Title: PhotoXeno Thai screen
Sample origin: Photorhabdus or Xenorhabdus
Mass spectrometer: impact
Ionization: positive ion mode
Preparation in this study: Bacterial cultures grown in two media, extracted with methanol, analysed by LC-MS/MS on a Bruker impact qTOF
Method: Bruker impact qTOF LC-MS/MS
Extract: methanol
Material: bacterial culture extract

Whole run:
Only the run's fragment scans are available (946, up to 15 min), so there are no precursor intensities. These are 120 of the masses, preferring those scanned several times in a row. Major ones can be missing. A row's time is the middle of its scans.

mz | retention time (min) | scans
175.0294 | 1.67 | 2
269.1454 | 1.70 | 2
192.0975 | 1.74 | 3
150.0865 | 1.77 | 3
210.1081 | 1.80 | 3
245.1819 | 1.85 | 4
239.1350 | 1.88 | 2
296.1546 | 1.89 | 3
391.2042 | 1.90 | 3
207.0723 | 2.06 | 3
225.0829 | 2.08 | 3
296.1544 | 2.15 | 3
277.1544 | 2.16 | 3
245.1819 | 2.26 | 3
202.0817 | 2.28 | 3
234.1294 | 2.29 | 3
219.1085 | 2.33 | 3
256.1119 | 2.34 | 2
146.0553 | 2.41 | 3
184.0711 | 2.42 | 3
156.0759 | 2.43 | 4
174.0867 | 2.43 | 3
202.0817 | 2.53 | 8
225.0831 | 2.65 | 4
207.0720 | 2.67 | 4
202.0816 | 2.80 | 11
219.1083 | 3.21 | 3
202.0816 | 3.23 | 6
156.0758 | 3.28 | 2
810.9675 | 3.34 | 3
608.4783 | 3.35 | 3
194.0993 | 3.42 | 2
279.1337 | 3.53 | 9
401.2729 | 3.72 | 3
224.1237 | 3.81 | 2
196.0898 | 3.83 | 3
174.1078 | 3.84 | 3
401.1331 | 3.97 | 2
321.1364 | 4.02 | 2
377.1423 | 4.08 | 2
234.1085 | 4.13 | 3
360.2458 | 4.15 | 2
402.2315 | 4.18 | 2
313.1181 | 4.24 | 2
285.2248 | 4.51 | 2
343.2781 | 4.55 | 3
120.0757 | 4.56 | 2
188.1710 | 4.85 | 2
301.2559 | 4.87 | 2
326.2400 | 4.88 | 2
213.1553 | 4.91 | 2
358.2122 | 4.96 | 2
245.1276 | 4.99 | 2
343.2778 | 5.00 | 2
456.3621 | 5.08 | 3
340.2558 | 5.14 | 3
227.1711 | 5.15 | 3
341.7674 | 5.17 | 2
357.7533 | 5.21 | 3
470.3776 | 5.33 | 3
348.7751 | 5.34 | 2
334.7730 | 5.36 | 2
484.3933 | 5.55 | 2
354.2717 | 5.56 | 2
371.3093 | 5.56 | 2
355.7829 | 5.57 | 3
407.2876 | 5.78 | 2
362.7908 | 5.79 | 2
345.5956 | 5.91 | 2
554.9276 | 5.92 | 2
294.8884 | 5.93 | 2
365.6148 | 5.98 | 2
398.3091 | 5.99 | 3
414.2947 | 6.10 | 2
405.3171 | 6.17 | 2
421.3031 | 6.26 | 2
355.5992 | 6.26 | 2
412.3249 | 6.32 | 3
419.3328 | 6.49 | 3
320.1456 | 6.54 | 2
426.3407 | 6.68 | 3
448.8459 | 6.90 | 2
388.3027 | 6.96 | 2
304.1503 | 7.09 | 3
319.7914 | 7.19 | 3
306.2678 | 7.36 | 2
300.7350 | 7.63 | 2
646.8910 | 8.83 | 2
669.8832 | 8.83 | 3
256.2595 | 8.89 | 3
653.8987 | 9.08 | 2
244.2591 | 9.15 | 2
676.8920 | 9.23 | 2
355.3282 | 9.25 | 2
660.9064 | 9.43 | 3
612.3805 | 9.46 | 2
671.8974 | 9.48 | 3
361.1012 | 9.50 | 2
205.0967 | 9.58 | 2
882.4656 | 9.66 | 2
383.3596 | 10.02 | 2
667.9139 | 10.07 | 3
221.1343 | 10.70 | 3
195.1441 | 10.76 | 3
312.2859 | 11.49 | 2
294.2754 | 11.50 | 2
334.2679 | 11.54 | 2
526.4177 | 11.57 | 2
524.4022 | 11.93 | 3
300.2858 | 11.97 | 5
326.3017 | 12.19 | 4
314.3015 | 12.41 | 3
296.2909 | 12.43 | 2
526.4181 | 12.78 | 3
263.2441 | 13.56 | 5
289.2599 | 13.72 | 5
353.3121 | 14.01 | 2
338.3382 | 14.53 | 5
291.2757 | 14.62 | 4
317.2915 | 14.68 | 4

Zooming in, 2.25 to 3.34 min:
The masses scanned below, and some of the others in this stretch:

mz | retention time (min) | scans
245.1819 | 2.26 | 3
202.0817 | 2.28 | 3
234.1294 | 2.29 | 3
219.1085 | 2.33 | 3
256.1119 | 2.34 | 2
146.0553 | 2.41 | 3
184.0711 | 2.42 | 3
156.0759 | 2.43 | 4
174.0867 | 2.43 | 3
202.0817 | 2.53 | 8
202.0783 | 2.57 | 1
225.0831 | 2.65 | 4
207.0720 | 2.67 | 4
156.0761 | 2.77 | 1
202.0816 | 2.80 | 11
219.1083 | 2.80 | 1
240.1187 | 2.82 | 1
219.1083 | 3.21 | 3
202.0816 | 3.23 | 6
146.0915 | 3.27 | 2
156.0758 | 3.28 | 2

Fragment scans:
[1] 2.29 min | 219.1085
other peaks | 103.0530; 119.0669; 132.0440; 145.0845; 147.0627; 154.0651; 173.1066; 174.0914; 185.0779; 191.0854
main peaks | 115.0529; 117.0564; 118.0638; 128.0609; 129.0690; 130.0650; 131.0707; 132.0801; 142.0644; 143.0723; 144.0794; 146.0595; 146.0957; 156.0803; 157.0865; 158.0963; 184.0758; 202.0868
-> C12H15N2O2+; most likely C12H14N2O2 as [M+H]+. No structure assigned. (p = 0.72).
Assigned peaks:
  115.0529 = C9H7+
  118.0638 = C8H8N+
  129.0690 = C10H9+ (loss of C2H6N2O2)
  130.0650 = C9H8N+ (loss of C3H7NO2)
  132.0440 = C8H6NO+ (loss of C4H9NO)
  132.0801 = C9H10N+ (loss of C3H5NO2)
  142.0644 = C10H8N+ (loss of C2H7NO2)
  144.0794 = C10H10N+ (loss of C2H5NO2)
  146.0595 = C9H8NO+ (loss of C3H7NO)
  146.0957 = C10H12N+ (loss of C2H3NO2)
  154.0651 = C11H8N+
  156.0803 = C11H10N+ (loss of CH5NO2)
  158.0963 = C11H12N+ (loss of CH3NO2)
  174.0914 = C11H12NO+ (loss of CH3NO)
  184.0758 = C12H10NO+ (loss of H2O + NH3)
  202.0868 = C12H12NO2+ (loss of NH3)

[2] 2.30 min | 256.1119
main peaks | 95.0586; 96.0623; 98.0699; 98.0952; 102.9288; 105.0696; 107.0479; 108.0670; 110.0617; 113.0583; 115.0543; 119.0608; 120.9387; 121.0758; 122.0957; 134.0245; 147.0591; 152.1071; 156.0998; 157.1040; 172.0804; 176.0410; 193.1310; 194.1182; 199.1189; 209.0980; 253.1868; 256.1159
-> By mass alone: 98.0952 C6H12N+.

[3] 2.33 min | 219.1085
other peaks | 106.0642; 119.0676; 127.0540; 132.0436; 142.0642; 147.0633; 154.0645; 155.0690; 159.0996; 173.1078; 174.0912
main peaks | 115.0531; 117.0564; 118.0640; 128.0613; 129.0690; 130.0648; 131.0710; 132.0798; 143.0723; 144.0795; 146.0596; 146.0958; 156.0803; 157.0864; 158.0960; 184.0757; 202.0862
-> C12H15N2O2+; most likely C12H14N2O2 as [M+H]+. No structure assigned. (p = 0.72).
Assigned peaks:
  106.0642 = C7H8N+
  115.0531 = C9H7+
  118.0640 = C8H8N+
  129.0690 = C10H9+ (loss of C2H6N2O2)
  130.0648 = C9H8N+ (loss of C3H7NO2)
  132.0436 = C8H6NO+ (loss of C4H9NO)
  132.0798 = C9H10N+ (loss of C3H5NO2)
  142.0642 = C10H8N+ (loss of C2H7NO2)
  144.0795 = C10H10N+ (loss of C2H5NO2)
  146.0596 = C9H8NO+ (loss of C3H7NO)
  146.0958 = C10H12N+ (loss of C2H3NO2)
  154.0645 = C11H8N+
  156.0803 = C11H10N+ (loss of CH5NO2)
  158.0960 = C11H12N+ (loss of CH3NO2)
  173.1078 = C11H13N2+ (loss of CH2O2)
  174.0912 = C11H12NO+ (loss of CH3NO)
  184.0757 = C12H10NO+ (loss of H2O + NH3)
  202.0862 = C12H12NO2+ (loss of NH3)

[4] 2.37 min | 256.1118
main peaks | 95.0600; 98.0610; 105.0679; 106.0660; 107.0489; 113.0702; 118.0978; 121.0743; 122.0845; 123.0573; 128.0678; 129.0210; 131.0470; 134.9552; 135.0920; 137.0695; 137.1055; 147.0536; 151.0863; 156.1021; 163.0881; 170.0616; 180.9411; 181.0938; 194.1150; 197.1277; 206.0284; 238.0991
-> By mass alone: 118.0978 C4H12N3O+.

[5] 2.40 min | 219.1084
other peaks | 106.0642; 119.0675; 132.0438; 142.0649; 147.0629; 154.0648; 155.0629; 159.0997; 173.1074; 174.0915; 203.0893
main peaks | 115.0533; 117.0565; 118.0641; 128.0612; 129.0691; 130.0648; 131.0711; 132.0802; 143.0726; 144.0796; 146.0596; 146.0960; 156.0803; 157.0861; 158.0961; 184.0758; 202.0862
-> C12H15N2O2+; most likely C12H14N2O2 as [M+H]+. No structure assigned. (p = 0.72).
Assigned peaks:
  115.0533 = C9H7+
  118.0641 = C8H8N+
  129.0691 = C10H9+ (loss of C2H6N2O2)
  130.0648 = C9H8N+ (loss of C3H7NO2)
  132.0438 = C8H6NO+ (loss of C4H9NO)
  132.0802 = C9H10N+ (loss of C3H5NO2)
  142.0649 = C10H8N+ (loss of C2H7NO2)
  144.0796 = C10H10N+ (loss of C2H5NO2)
  146.0596 = C9H8NO+ (loss of C3H7NO)
  146.0960 = C10H12N+ (loss of C2H3NO2)
  154.0648 = C11H8N+
  156.0803 = C11H10N+ (loss of CH5NO2)
  158.0961 = C11H12N+ (loss of CH3NO2)
  174.0915 = C11H12NO+ (loss of CH3NO)
  184.0758 = C12H10NO+ (loss of H2O + NH3)
  202.0862 = C12H12NO2+ (loss of NH3)

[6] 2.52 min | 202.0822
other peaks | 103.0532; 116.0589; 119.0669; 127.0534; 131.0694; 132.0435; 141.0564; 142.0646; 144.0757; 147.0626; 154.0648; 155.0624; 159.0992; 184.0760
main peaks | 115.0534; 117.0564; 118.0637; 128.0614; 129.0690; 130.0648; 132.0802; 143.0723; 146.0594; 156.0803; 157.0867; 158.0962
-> C12H12NO2+; most likely C12H11NO2 as [M+H]+. No structure assigned. (p = 0.80).
Assigned peaks:
  115.0534 = C9H7+ (loss of C3H5NO2)
  118.0637 = C8H8N+ (loss of C4H4O2)
  127.0534 = C10H7+ (loss of C2H5NO2)
  129.0690 = C10H9+ (loss of C2H3NO2)
  130.0648 = C9H8N+ (loss of C3H4O2)
  132.0435 = C8H6NO+ (loss of C4H6O)
  132.0802 = C9H10N+ (loss of C3H2O2)
  142.0646 = C10H8N+ (loss of C2H4O2)
  146.0594 = C9H8NO+ (loss of C3H4O)
  154.0648 = C11H8N+ (loss of CH4O2)
  156.0803 = C11H10N+ (loss of CH2O2)
  158.0962 = C11H12N+ (loss of CO2)
  184.0760 = C12H10NO+ (loss of H2O)

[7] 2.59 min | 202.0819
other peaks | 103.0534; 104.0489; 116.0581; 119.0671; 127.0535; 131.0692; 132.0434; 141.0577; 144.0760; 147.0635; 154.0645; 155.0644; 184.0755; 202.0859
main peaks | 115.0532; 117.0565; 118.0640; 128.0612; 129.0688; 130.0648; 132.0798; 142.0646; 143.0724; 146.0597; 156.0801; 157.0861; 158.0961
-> C12H12NO2+; most likely C12H11NO2 as [M+H]+. No structure assigned. (p = 0.80).
Assigned peaks:
  103.0534 = C8H7+ (loss of C4H5NO2)
  115.0532 = C9H7+ (loss of C3H5NO2)
  118.0640 = C8H8N+ (loss of C4H4O2)
  129.0688 = C10H9+ (loss of C2H3NO2)
  130.0648 = C9H8N+ (loss of C3H4O2)
  132.0434 = C8H6NO+ (loss of C4H6O)
  132.0798 = C9H10N+ (loss of C3H2O2)
  142.0646 = C10H8N+ (loss of C2H4O2)
  146.0597 = C9H8NO+ (loss of C3H4O)
  154.0645 = C11H8N+ (loss of CH4O2)
  156.0801 = C11H10N+ (loss of CH2O2)
  158.0961 = C11H12N+ (loss of CO2)
  184.0755 = C12H10NO+ (loss of H2O)
  202.0859 = C12H12NO2+ precursor

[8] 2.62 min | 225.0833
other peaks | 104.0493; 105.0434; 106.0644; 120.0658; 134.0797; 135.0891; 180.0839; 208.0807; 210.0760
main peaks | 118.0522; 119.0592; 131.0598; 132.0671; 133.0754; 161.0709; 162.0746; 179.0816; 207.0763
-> Candidate ion formulas, none certain: C10H13N2O4+, score 0.74. The first would be C10H12N2O4 as [M+H]+. Under C10H13N2O4+: assigned ions: 207.0763 C10H11N2O3+, 179.0816 C9H11N2O2+, 161.0709 C9H9N2O+, 133.0754 C8H9N2+, 131.0598 C8H7N2+, 119.0592 C7H7N2+.

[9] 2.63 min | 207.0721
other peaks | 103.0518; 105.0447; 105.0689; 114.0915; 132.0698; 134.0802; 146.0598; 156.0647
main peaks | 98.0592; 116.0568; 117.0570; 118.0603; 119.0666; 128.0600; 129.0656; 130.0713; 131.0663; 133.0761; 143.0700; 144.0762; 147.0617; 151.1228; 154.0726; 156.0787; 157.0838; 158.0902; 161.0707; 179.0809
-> Unassigned.

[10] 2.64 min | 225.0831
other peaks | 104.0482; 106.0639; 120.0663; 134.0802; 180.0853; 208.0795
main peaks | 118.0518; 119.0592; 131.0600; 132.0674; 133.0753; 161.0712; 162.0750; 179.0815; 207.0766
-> Candidate ion formulas, none certain: C10H13N2O4+, score 0.45.

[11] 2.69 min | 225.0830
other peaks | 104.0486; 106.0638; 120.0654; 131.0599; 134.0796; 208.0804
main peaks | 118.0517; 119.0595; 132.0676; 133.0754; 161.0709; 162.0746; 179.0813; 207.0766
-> Candidate ion formulas, none certain: C10H13N2O4+, score 0.45.

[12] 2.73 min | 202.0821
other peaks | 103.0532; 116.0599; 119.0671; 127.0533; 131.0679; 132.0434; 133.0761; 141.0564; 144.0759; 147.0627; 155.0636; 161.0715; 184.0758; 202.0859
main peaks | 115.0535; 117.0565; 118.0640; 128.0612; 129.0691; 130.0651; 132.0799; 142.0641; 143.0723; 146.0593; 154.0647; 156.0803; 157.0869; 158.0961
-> C12H12NO2+; most likely C12H11NO2 as [M+H]+. No structure assigned. (p = 0.80).
Assigned peaks:
  103.0532 = C8H7+ (loss of C4H5NO2)
  115.0535 = C9H7+ (loss of C3H5NO2)
  118.0640 = C8H8N+ (loss of C4H4O2)
  127.0533 = C10H7+ (loss of C2H5NO2)
  129.0691 = C10H9+ (loss of C2H3NO2)
  130.0651 = C9H8N+ (loss of C3H4O2)
  132.0434 = C8H6NO+ (loss of C4H6O)
  132.0799 = C9H10N+ (loss of C3H2O2)
  142.0641 = C10H8N+ (loss of C2H4O2)
  146.0593 = C9H8NO+ (loss of C3H4O)
  154.0647 = C11H8N+ (loss of CH4O2)
  156.0803 = C11H10N+ (loss of CH2O2)
  158.0961 = C11H12N+ (loss of CO2)
  184.0758 = C12H10NO+ (loss of H2O)
  202.0859 = C12H12NO2+ precursor

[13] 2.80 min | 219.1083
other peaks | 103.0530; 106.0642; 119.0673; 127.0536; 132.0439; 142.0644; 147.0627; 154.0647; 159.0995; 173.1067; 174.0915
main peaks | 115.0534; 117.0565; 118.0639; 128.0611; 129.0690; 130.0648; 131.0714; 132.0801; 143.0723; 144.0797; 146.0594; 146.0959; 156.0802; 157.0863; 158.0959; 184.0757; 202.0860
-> Comes out with scan 12, and together they fit one molecule, C12H11NO2, as [M+H]+ there and [M+NH4]+ here. The ion is then C12H15N2O2+.
Assigned peaks:
  115.0534 = C9H7+
  118.0639 = C8H8N+
  129.0690 = C10H9+ (loss of C2H6N2O2)
  130.0648 = C9H8N+ (loss of C3H7NO2)
  132.0439 = C8H6NO+ (loss of C4H9NO)
  132.0801 = C9H10N+ (loss of C3H5NO2)
  142.0644 = C10H8N+ (loss of C2H7NO2)
  144.0797 = C10H10N+ (loss of C2H5NO2)
  146.0594 = C9H8NO+ (loss of C3H7NO)
  146.0959 = C10H12N+ (loss of C2H3NO2)
  154.0647 = C11H8N+
  156.0802 = C11H10N+ (loss of CH5NO2)
  158.0959 = C11H12N+ (loss of CH3NO2)
  174.0915 = C11H12NO+ (loss of CH3NO)
  184.0757 = C12H10NO+ (loss of H2O + NH3)
  202.0860 = C12H12NO2+ (loss of NH3)

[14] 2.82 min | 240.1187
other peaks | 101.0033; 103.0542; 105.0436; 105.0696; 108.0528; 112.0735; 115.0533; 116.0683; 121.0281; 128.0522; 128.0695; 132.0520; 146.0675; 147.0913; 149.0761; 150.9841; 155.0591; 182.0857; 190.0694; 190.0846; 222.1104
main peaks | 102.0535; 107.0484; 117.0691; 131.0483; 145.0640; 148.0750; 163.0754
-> Candidate ion formulas, none certain: C12H18NO4+, score 0.53; C10H19NNaO4+, score 0.09. The first would be C12H17NO4 as [M+H]+. Under C12H18NO4+: fragments: 163.0754 C10H11O2+, 148.0750 C9H10NO+, 145.0640 C10H9O+, 131.0483 C9H7O+, 117.0691 C9H9+, 115.0533 C9H7+, 107.0484 C7H7O+, 105.0696 C8H9+, 102.0535 C4H8NO2+.

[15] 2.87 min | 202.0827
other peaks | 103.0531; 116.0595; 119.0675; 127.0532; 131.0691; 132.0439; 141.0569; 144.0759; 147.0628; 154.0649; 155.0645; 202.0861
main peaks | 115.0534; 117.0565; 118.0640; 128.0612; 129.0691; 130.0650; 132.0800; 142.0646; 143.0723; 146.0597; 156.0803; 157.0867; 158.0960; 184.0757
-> C12H12NO2+; most likely C12H11NO2 as [M+H]+. No structure assigned. (p = 0.80).
Assigned peaks:
  115.0534 = C9H7+ (loss of C3H5NO2)
  118.0640 = C8H8N+ (loss of C4H4O2)
  127.0532 = C10H7+ (loss of C2H5NO2)
  129.0691 = C10H9+ (loss of C2H3NO2)
  130.0650 = C9H8N+ (loss of C3H4O2)
  132.0439 = C8H6NO+ (loss of C4H6O)
  132.0800 = C9H10N+ (loss of C3H2O2)
  142.0646 = C10H8N+ (loss of C2H4O2)
  146.0597 = C9H8NO+ (loss of C3H4O)
  154.0649 = C11H8N+ (loss of CH4O2)
  156.0803 = C11H10N+ (loss of CH2O2)
  158.0960 = C11H12N+ (loss of CO2)
  184.0757 = C12H10NO+ (loss of H2O)
  202.0861 = C12H12NO2+ precursor

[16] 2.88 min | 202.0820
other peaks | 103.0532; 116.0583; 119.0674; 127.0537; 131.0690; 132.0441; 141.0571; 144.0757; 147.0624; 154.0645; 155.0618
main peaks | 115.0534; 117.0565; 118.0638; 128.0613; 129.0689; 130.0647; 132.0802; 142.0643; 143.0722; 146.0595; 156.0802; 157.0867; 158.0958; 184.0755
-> C12H12NO2+; most likely C12H11NO2 as [M+H]+. No structure assigned. (p = 0.80).
Assigned peaks:
  103.0532 = C8H7+ (loss of C4H5NO2)
  115.0534 = C9H7+ (loss of C3H5NO2)
  118.0638 = C8H8N+ (loss of C4H4O2)
  127.0537 = C10H7+ (loss of C2H5NO2)
  129.0689 = C10H9+ (loss of C2H3NO2)
  130.0647 = C9H8N+ (loss of C3H4O2)
  132.0441 = C8H6NO+ (loss of C4H6O)
  132.0802 = C9H10N+ (loss of C3H2O2)
  142.0643 = C10H8N+ (loss of C2H4O2)
  146.0595 = C9H8NO+ (loss of C3H4O)
  154.0645 = C11H8N+ (loss of CH4O2)
  156.0802 = C11H10N+ (loss of CH2O2)
  158.0958 = C11H12N+ (loss of CO2)
  184.0755 = C12H10NO+ (loss of H2O)

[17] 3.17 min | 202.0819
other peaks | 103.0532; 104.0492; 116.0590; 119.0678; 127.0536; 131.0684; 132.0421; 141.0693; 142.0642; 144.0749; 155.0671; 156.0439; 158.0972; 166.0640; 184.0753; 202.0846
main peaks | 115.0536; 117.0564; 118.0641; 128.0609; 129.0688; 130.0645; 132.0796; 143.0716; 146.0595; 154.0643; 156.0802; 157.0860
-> C12H12NO2+; most likely C12H11NO2 as [M+H]+. No structure assigned. (p = 0.80).
Assigned peaks:
  103.0532 = C8H7+ (loss of C4H5NO2)
  115.0536 = C9H7+ (loss of C3H5NO2)
  118.0641 = C8H8N+ (loss of C4H4O2)
  127.0536 = C10H7+ (loss of C2H5NO2)
  129.0688 = C10H9+ (loss of C2H3NO2)
  130.0645 = C9H8N+ (loss of C3H4O2)
  132.0421 = C8H6NO+ (loss of C4H6O)
  132.0796 = C9H10N+ (loss of C3H2O2)
  142.0642 = C10H8N+ (loss of C2H4O2)
  146.0595 = C9H8NO+ (loss of C3H4O)
  154.0643 = C11H8N+ (loss of CH4O2)
  156.0802 = C11H10N+ (loss of CH2O2)
  158.0972 = C11H12N+ (loss of CO2)
  184.0753 = C12H10NO+ (loss of H2O)
  202.0846 = C12H12NO2+ precursor

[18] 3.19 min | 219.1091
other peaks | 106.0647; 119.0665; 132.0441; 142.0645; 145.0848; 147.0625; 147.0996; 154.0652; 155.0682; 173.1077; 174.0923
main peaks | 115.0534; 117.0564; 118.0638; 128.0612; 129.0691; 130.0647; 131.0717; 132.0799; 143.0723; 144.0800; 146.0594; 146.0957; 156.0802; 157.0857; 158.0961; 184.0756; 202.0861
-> Elutes with scan 17, and the two masses fit one molecule, C12H11NO2, as [M+H]+ there and [M+NH4]+ here. So this ion is probably C12H15N2O2+.
Assigned peaks:
  106.0647 = C7H8N+
  115.0534 = C9H7+
  118.0638 = C8H8N+
  129.0691 = C10H9+ (loss of C2H6N2O2)
  130.0647 = C9H8N+ (loss of C3H7NO2)
  132.0799 = C9H10N+ (loss of C3H5NO2)
  142.0645 = C10H8N+ (loss of C2H7NO2)
  144.0800 = C10H10N+ (loss of C2H5NO2)
  146.0594 = C9H8NO+ (loss of C3H7NO)
  146.0957 = C10H12N+ (loss of C2H3NO2)
  154.0652 = C11H8N+
  156.0802 = C11H10N+ (loss of CH5NO2)
  158.0961 = C11H12N+ (loss of CH3NO2)
  173.1077 = C11H13N2+ (loss of CH2O2)
  174.0923 = C11H12NO+ (loss of CH3NO)
  184.0756 = C12H10NO+ (loss of H2O + NH3)
  202.0861 = C12H12NO2+ (loss of NH3)

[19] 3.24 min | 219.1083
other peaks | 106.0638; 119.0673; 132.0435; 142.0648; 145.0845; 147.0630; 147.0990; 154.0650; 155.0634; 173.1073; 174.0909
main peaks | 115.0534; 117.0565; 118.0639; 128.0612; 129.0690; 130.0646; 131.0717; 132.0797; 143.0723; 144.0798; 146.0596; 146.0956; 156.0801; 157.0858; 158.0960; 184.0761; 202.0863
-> Comes out with scan 17, and the two masses fit one molecule, C12H11NO2, as [M+H]+ there and [M+NH4]+ here. The ion is then C12H15N2O2+.
Assigned peaks:
  106.0638 = C7H8N+
  115.0534 = C9H7+
  118.0639 = C8H8N+
  129.0690 = C10H9+ (loss of C2H6N2O2)
  130.0646 = C9H8N+ (loss of C3H7NO2)
  132.0435 = C8H6NO+ (loss of C4H9NO)
  132.0797 = C9H10N+ (loss of C3H5NO2)
  142.0648 = C10H8N+ (loss of C2H7NO2)
  144.0798 = C10H10N+ (loss of C2H5NO2)
  146.0596 = C9H8NO+ (loss of C3H7NO)
  146.0956 = C10H12N+ (loss of C2H3NO2)
  154.0650 = C11H8N+
  156.0801 = C11H10N+ (loss of CH5NO2)
  158.0960 = C11H12N+ (loss of CH3NO2)
  173.1073 = C11H13N2+ (loss of CH2O2)
  184.0761 = C12H10NO+ (loss of H2O + NH3)
  202.0863 = C12H12NO2+ (loss of NH3)

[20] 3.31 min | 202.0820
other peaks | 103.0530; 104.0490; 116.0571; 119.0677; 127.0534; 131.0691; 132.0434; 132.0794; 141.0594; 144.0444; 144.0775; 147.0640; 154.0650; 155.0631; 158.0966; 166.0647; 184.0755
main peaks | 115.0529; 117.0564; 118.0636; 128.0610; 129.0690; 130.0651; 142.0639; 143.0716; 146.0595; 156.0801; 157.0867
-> C12H12NO2+; most likely C12H11NO2 as [M+H]+. No structure assigned. (p = 0.80).
Assigned peaks:
  115.0529 = C9H7+ (loss of C3H5NO2)
  118.0636 = C8H8N+ (loss of C4H4O2)
  127.0534 = C10H7+ (loss of C2H5NO2)
  129.0690 = C10H9+ (loss of C2H3NO2)
  130.0651 = C9H8N+ (loss of C3H4O2)
  132.0434 = C8H6NO+ (loss of C4H6O)
  132.0794 = C9H10N+ (loss of C3H2O2)
  142.0639 = C10H8N+ (loss of C2H4O2)
  146.0595 = C9H8NO+ (loss of C3H4O)
  154.0650 = C11H8N+ (loss of CH4O2)
  156.0801 = C11H10N+ (loss of CH2O2)
  158.0966 = C11H12N+ (loss of CO2)
  184.0755 = C12H10NO+ (loss of H2O)

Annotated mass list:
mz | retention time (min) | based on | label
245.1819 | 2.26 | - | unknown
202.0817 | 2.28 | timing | probably [M+H-NH3]+ of the molecule that gives 219.1085 (C12H14N2O2)
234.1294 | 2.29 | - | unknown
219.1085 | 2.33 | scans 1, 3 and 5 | probably C12H14N2O2 [M+H]+
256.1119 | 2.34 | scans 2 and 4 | unknown
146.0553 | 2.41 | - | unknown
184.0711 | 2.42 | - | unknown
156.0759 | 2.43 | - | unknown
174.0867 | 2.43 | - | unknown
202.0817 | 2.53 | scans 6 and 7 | probably C12H11NO2 [M+H]+
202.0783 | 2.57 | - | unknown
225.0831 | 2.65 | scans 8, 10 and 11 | unknown
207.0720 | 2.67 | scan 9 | unknown
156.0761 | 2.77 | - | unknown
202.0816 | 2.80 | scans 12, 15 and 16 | probably C12H11NO2 [M+H]+
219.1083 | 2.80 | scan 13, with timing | probably [M+NH4]+ of the molecule that gives 202.0816 (C12H11NO2)
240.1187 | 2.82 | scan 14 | unknown
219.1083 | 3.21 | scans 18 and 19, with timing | probably [M+NH4]+ of the molecule that gives 202.0816 (C12H11NO2)
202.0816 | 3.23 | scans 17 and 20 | probably C12H11NO2 [M+H]+
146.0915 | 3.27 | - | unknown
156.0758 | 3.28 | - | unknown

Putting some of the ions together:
- At 2.33 min, 2 masses probably come from one molecule, C12H14N2O2: 219.1085 [M+H]+ and 202.0817 [M+H-NH3]+.
- At 2.80 min, 2 masses probably come from one molecule, C12H11NO2: 202.0816 [M+H]+ and 219.1083 [M+NH4]+.
- At 3.23 min, 2 masses probably come from one molecule, C12H11NO2: 202.0816 [M+H]+ and 219.1083 [M+NH4]+.